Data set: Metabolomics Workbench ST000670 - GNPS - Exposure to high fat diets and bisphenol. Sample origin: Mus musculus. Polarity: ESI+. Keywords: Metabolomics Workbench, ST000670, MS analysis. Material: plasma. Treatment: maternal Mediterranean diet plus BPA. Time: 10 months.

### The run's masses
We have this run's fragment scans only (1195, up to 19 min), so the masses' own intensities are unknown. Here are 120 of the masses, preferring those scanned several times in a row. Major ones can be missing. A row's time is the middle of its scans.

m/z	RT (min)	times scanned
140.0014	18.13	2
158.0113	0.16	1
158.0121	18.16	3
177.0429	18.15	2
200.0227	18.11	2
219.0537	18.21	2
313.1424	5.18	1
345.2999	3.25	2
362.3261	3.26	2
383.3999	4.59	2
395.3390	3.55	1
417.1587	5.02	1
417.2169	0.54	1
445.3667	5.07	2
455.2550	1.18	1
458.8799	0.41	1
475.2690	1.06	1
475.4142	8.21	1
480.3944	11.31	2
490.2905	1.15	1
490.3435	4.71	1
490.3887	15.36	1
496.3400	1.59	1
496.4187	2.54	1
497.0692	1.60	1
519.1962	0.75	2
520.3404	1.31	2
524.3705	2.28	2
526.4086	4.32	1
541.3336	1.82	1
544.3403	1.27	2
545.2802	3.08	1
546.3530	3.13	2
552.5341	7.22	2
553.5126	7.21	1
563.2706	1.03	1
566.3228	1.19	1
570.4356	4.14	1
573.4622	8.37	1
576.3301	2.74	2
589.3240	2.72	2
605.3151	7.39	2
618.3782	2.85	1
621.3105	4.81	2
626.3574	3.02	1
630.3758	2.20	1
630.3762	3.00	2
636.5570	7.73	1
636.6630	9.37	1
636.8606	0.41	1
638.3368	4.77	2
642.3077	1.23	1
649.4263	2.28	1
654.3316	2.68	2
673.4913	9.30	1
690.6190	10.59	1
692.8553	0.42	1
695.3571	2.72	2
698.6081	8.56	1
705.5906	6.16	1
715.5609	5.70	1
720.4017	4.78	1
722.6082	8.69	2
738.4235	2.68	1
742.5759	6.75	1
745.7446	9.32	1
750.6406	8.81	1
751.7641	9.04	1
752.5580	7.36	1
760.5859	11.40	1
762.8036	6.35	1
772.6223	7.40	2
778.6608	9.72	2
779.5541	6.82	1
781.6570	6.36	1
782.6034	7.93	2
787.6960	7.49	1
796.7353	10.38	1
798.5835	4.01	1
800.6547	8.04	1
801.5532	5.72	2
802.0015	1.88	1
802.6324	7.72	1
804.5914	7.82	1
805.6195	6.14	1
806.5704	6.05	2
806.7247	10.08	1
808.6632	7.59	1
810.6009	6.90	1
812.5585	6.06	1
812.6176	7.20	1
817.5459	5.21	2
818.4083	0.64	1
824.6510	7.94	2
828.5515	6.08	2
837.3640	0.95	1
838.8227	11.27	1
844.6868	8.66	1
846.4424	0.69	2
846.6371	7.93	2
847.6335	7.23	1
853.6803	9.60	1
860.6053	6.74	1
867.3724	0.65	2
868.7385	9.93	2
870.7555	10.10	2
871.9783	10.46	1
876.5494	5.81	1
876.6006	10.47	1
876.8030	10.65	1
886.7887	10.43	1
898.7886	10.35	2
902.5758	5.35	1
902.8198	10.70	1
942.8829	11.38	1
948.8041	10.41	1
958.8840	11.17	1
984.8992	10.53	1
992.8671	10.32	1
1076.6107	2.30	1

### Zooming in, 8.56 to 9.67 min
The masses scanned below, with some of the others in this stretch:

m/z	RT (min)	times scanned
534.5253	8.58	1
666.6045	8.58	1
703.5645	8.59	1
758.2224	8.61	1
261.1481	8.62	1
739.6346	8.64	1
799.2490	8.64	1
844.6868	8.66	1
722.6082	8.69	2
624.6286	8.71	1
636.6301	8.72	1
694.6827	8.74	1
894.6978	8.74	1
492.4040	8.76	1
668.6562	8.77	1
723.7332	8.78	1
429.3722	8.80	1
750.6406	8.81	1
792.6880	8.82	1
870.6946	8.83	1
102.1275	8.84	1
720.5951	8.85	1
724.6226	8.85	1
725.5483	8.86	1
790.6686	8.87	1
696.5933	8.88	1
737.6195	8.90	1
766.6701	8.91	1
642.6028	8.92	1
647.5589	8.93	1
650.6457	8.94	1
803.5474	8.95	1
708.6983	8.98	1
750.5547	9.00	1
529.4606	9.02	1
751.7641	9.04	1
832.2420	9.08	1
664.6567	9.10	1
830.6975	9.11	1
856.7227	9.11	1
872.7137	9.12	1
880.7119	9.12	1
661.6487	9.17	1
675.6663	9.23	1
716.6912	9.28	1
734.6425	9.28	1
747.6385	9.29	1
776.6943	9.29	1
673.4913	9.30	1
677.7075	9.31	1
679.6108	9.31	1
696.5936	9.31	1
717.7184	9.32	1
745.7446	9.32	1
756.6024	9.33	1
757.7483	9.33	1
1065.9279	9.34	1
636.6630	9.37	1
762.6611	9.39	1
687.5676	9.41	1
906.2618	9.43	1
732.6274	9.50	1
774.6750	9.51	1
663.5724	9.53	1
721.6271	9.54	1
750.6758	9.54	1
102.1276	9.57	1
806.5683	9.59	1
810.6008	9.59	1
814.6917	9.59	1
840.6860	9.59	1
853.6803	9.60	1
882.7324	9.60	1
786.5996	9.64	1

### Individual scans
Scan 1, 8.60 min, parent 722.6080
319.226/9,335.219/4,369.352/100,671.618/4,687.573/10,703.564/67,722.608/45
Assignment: Likely formula C47H76O4 ([M+NH4]+, ion C47H80NO4+). (p = 0.86).
Fragment ions:
  722.608: C47H80NO4+ precursor
  687.573: C47H75O3+
  369.352: C27H45+
  319.226: C20H31O3+

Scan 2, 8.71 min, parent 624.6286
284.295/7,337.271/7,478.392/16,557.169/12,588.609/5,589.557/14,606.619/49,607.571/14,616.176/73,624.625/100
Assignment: Composition C40H82NO3+; not identified further. A better scan would help confirm this.

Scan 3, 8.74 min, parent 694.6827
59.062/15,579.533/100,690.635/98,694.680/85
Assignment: Likely inorganic or metal-containing ion. (p = 0.80)

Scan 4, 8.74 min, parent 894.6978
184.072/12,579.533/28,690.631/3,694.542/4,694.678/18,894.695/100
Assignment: Probably PC 44:4, C52H96NO8P, as [M+H]+. (p = 0.78).
Fragment ions:
  894.695: C52H97NO8P+ precursor
  694.542: C37H77NO8P+
  579.533: C37H71O4+

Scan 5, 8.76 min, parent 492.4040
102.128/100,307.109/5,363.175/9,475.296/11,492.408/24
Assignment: Best ion formula, uncertain: C30H54NO4+. A better scan would help confirm this. (p = 0.76).
Fragment ions:
  492.408: C30H54NO4+ precursor
  102.128: C6H16N+

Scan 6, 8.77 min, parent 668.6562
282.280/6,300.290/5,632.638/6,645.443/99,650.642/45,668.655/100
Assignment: Best ion formula, uncertain: C42H86NO4+.

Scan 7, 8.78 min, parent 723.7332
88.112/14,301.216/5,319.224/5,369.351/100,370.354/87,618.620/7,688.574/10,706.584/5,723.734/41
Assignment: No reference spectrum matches. Candidate ion formulas, none certain: C46H95N2O3+, score 0.51. Top candidate: [M+H]+ of C46H94N2O3. Under C46H95N2O3+: assigned ions: 369.351 C27H45+, 88.112 C5H14N+.

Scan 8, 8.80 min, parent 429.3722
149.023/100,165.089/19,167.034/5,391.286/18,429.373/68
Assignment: Composition C29H49O2+; not identified further. A better scan would help confirm this. Some main peaks are unassigned, so the spectrum may be mixed.

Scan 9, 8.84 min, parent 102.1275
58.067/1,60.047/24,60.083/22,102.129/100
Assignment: Best ion formula, uncertain: C6H16N+.

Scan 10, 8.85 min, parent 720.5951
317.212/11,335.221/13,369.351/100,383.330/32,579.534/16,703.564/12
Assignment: Tentatively CCCCCC(O)C=CC1C(=O)C=CC1CC=CCCCC(=O)OC1CCC2(C)C(=CCC3C2CCC2(C)C(C(C)CCCC(C)C)CCC32)C1 (C47H74O4, [M+NH4]+). (p = 0.60). Likely class: Steroids and steroid derivatives.
Candidates for C47H74O4 [M+NH4]+, with the chance of each:
  CCCCCC(O)C=CC1C(=O)C=CC1CC=CCCCC(=O)OC1CCC2(C)C(=CCC3C2CCC2(C)C(C(C)CCCC(C)C)CCC32)C1, p=0.60
  something else, p=0.40
Fragment ions:
  703.564: C47H75O4+
  579.534: C37H71O4+
  383.330: C27H43O+
  369.351: C27H45+
  335.221: C20H31O4+
  317.212: C20H29O3+

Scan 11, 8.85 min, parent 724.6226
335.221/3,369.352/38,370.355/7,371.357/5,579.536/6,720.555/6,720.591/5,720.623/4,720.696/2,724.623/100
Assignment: Probably CE 20:3;O2, C47H78O4, as [M+NH4]+. (p = 0.76).
Fragment ions:
  724.623: C47H82NO4+ precursor
  579.536: C37H71O4+
  369.352: C27H45+
  335.221: C20H31O4+

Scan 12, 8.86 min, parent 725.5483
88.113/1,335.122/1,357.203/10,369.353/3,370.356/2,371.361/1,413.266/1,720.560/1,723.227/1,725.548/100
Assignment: Elutes with scan 10, and the two masses fit one molecule, C47H74O4, as [M+NH4]+ there and [M+Na]+ here. Tentatively CCCCCC(O)C=CC1C(=O)C=CC1CC=CCCCC(=O)OC1CCC2(C)C(=CCC3C2CCC2(C)C(C(C)CCCC(C)C)CCC32)C1 (C47H74O4, [M+Na]+). (p = 0.69).
Candidates for C47H74O4 [M+Na]+, with the chance of each:
  CCCCCC(O)C=CC1C(=O)C=CC1CC=CCCCC(=O)OC1CCC2(C)C(=CCC3C2CCC2(C)C(C(C)CCCC(C)C)CCC32)C1, p=0.69
  something else, p=0.31
Fragment ions:
  725.548: C47H74NaO4+ precursor
  413.266: C24H38NaO4+
  369.353: C27H45+
  357.203: C20H30NaO4+

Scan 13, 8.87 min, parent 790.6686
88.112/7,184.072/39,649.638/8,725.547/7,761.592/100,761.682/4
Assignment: Best ion formula, uncertain: C45H93NO7P+.

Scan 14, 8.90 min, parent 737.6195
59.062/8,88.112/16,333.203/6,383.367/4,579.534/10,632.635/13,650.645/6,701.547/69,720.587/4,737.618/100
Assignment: Composition C47H81N2O4+; not identified further. This ion alone may not settle the call.

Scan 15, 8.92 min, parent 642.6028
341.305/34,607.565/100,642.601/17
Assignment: DG 18:0_18:0, C39H76O5, [M+NH4]+; diacylglycerol by its class-specific fragments.
Fragment ions:
  642.601: C39H80NO5+ precursor
  607.565: C39H75O4+
  341.305: C21H41O3+

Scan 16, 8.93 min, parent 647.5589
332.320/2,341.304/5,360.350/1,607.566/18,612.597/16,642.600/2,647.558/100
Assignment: Appears at about the same time as scan 15, and the two masses fit one molecule, C39H76O5, as [M+NH4]+ there and [M+Na]+ here. The ion is then C39H76NaO5+.
Fragment ions:
  647.558: C39H76NaO5+ precursor
  341.304: C21H41O3+

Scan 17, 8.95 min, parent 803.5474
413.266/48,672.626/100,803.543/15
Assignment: Best ion formula, uncertain: C48H76NaO8+. A better scan would help confirm this. Some main peaks are unassigned, so the spectrum may be mixed.

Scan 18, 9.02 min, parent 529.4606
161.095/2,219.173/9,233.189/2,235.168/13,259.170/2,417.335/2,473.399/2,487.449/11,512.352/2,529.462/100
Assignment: Best ion formula, uncertain: C35H61O3+. (p = 0.66).
Candidates for C35H60O3 [M+H]+, with the chance of each:
  CCCCCCCCCCCCCCCCCCOC(=O)C=Cc1cc(C(C)(C)C)c(O)c(C(C)(C)C)c1, p=0.12
  something else, p=0.88
Fragment ions:
  529.462: C35H61O3+ precursor
  487.449: C33H59O2+
  473.399: C31H53O3+
  417.335: C27H45O3+
  259.170: C17H23O2+
  235.168: C15H23O2+
  233.189: C16H25O+
  219.173: C15H23O+

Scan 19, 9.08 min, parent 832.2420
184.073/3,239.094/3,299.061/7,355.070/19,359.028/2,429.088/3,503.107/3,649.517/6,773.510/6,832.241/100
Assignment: Likely siloxane background ion. A better scan would help confirm this. (p = 0.93)

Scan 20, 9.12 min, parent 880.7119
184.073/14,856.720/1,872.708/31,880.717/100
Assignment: Best ion formula, uncertain: C52H99NO7P+.

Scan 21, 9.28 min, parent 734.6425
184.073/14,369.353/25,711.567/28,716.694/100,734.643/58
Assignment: Best ion formula, uncertain: C49H84NO3+. A better scan would help confirm this. Some main peaks are unassigned, so the spectrum may be mixed.

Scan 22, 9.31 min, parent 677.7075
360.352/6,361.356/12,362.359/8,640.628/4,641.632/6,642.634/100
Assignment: Likely inorganic or metal-containing ion. (p = 0.80)

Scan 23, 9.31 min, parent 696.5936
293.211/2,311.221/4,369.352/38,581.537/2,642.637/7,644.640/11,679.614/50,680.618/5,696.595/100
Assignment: Likely formula C45H74O4 ([M+NH4]+, ion C45H78NO4+).

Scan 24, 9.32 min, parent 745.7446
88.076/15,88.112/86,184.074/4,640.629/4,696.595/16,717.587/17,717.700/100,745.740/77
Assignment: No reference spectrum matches. No confident formula. By mass alone: 88.112 C5H14N+, 88.076 C4H10NO+.

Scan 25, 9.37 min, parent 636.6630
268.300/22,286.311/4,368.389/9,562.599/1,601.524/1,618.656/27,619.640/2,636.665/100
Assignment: Tentatively N-[(2S,3R)-3-hydroxyoctadecan-2-yl]tetracosanamide, CCCCCCCCCCCCCCCCCCCCCCCC(=O)NC(C)C(O)CCCCCCCCCCCCCCC or a related isomer (C42H85NO2, [M+H]+). (p = 0.53).
Fragment ions:
  636.665: C42H86NO2+ precursor
  619.640: C42H83O2+
  618.656: C42H84NO+
  368.389: C24H50NO+
  286.311: C18H40NO+
  268.300: C18H38N+

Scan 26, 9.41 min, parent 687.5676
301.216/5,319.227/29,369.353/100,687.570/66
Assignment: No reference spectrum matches. Candidate ion formulas, none certain: C40H80O6P+, score 0.68; C42H75N2O5+, score 0.19. Top candidate: [M+H]+ of C40H79O6P. Under C40H80O6P+: assigned ions: 369.353 C27H45+, 319.227 C20H31O3+, 301.216 C20H29O2+.

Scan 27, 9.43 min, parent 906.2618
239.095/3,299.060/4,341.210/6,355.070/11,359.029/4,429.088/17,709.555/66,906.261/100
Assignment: Likely siloxane background ion. A better scan would help confirm this. (p = 0.93)

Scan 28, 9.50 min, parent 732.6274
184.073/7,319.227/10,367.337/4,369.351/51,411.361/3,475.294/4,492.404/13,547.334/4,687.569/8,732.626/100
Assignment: A weak lead: CE 22:5;O, C49H78O3, [M+NH4]+. (p = 0.56).
Fragment ions:
  732.626: C49H82NO3+ precursor
  687.569: C47H75O3+
  411.361: C29H47O+
  369.351: C27H45+
  367.337: C27H43+
  319.227: C20H31O3+

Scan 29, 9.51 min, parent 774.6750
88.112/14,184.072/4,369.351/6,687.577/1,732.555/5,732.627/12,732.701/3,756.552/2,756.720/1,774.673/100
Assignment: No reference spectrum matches. No confident formula. Neutral losses: C3H6 to 732.627. By mass alone: 88.112 C5H14N+.

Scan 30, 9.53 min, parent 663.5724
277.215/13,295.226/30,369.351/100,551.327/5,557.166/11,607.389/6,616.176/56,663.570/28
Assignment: Likely formula C45H74O3 ([M+H]+, ion C45H75O3+). (p = 0.95). Likely class: Steroids and steroid derivatives.
Candidates for C45H74O3 [M+H]+, with the chance of each:
  CCCCCc1oc(CCCCCCC(=O)OC2CCC3(C)C(=CCC4C3CCC3(C)C(C(C)CCCC(C)C)CCC43)C2)c(C)c1C, p=0.14
  something else, p=0.86
Fragment ions:
  663.570: C45H75O3+ precursor
  369.351: C27H45+
  295.226: C18H31O3+
  277.215: C18H29O2+

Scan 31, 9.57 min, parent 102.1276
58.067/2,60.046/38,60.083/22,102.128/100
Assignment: Best ion formula, uncertain: C6H16N+.

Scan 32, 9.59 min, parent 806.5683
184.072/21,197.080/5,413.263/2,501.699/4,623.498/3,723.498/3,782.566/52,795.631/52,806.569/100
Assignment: Composition C46H81NO8P+; not identified further. A better scan would help confirm this.

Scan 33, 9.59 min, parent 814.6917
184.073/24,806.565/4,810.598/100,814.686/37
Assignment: Best ion formula, uncertain: C51H92NO6+. Some main peaks are unassigned, so the spectrum may be mixed.

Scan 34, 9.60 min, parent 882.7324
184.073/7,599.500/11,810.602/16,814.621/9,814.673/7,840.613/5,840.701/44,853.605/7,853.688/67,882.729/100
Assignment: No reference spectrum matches. No confident formula. Neutral losses: C5H8 to 814.673.

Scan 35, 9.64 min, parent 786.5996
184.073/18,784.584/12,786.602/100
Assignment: Best ion formula, uncertain: C44H85NO8P+. (p = 0.90).
Fragment ions:
  786.602: C44H85NO8P+ precursor
  184.073: C5H15NO4P+

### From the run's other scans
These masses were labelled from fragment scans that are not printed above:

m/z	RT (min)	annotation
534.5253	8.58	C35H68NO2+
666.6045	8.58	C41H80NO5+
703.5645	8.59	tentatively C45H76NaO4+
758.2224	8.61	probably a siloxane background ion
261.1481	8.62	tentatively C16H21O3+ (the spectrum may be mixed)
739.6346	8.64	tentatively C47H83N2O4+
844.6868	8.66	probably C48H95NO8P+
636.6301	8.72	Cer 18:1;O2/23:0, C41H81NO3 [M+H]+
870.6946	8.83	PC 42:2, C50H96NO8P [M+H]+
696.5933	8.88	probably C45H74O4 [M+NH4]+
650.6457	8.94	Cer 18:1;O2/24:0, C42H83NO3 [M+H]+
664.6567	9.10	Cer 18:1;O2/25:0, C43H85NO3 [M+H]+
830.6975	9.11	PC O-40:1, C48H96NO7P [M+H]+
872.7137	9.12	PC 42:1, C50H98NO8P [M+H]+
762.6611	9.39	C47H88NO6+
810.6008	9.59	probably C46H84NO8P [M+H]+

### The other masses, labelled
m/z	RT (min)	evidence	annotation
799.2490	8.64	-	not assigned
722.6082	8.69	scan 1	probably C47H76O4 [M+NH4]+
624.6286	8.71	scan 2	probably C40H82NO3+
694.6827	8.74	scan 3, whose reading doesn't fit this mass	not assigned
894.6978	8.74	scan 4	likely PC 44:4, C52H96NO8P [M+H]+
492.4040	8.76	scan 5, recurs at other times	tentatively C30H54NO4+ (perhaps background, or a peak's tail)
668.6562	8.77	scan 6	tentatively C42H86NO4+
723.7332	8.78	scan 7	not assigned
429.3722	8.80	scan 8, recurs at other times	probably C29H49O2+ (the spectrum may be mixed) (perhaps background, or a peak's tail)
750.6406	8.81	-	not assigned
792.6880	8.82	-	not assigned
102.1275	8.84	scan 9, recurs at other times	tentatively C6H16N+ (perhaps background, or a peak's tail)
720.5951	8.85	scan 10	tentatively CCCCCC(O)C=CC1C(=O)C=CC1CC=CCCCC(=O)OC1CCC2(C)C(=CCC3C2CCC2(C)C(C(C)CCCC(C)C)CCC32)C1, C47H74O4 [M+NH4]+
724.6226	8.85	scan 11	likely CE 20:3;O2, C47H78O4 [M+NH4]+
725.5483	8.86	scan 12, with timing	probably [M+Na]+ of the molecule that gives 720.5951 (C47H74O4)
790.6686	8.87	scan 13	tentatively C45H93NO7P+
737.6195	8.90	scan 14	probably C47H81N2O4+
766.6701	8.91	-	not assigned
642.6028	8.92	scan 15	DG 18:0_18:0, C39H76O5 [M+NH4]+
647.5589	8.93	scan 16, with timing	probably [M+Na]+ of the molecule that gives 642.6028 (DG 18:0_18:0)
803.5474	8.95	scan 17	tentatively C48H76NaO8+ (the spectrum may be mixed)
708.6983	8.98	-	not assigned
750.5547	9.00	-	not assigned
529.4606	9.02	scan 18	tentatively C35H61O3+
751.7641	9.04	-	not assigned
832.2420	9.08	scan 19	probably a siloxane background ion
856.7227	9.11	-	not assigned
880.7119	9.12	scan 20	tentatively C52H99NO7P+
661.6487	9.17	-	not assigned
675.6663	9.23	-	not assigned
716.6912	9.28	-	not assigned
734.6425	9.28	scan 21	tentatively C49H84NO3+ (the spectrum may be mixed)
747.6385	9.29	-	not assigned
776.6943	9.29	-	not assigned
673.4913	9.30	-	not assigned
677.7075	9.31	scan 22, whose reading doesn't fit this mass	not assigned
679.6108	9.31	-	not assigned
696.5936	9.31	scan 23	probably C45H74O4 [M+NH4]+
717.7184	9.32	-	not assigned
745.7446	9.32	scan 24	not assigned
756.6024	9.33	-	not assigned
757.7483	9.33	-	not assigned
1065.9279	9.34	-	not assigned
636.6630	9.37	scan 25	tentatively N-[(2S,3R)-3-hydroxyoctadecan-2-yl]tetracosanamide or an isomer, C42H85NO2 [M+H]+
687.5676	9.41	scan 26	not assigned
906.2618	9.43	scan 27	probably a siloxane background ion
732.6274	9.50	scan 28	tentatively CE 22:5;O, C49H78O3 [M+NH4]+
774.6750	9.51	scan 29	not assigned
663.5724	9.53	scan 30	probably C45H74O3 [M+H]+
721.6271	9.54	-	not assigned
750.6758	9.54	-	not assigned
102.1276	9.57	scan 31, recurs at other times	tentatively C6H16N+ (perhaps background, or a peak's tail)
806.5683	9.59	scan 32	probably C46H81NO8P+
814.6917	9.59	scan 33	tentatively C51H92NO6+ (the spectrum may be mixed)
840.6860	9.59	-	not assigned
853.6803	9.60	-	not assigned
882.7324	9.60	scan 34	not assigned
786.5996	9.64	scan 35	tentatively C44H85NO8P+

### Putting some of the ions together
- At 8.85 min, 2 masses probably come from one molecule, tentatively CCCCCC(O)C=CC1C(=O)C=CC1CC=CCCCC(=O)OC1CCC2(C)C(=CCC3C2CCC2(C)C(C(C)CCCC(C)C)CCC32)C1 (C47H74O4): 720.5951 [M+NH4]+ and 725.5483 [M+Na]+.
- At 8.92 min, 2 masses probably come from one molecule, DG 18:0_18:0 (C39H76O5): 642.6028 [M+NH4]+ and 647.5589 [M+Na]+.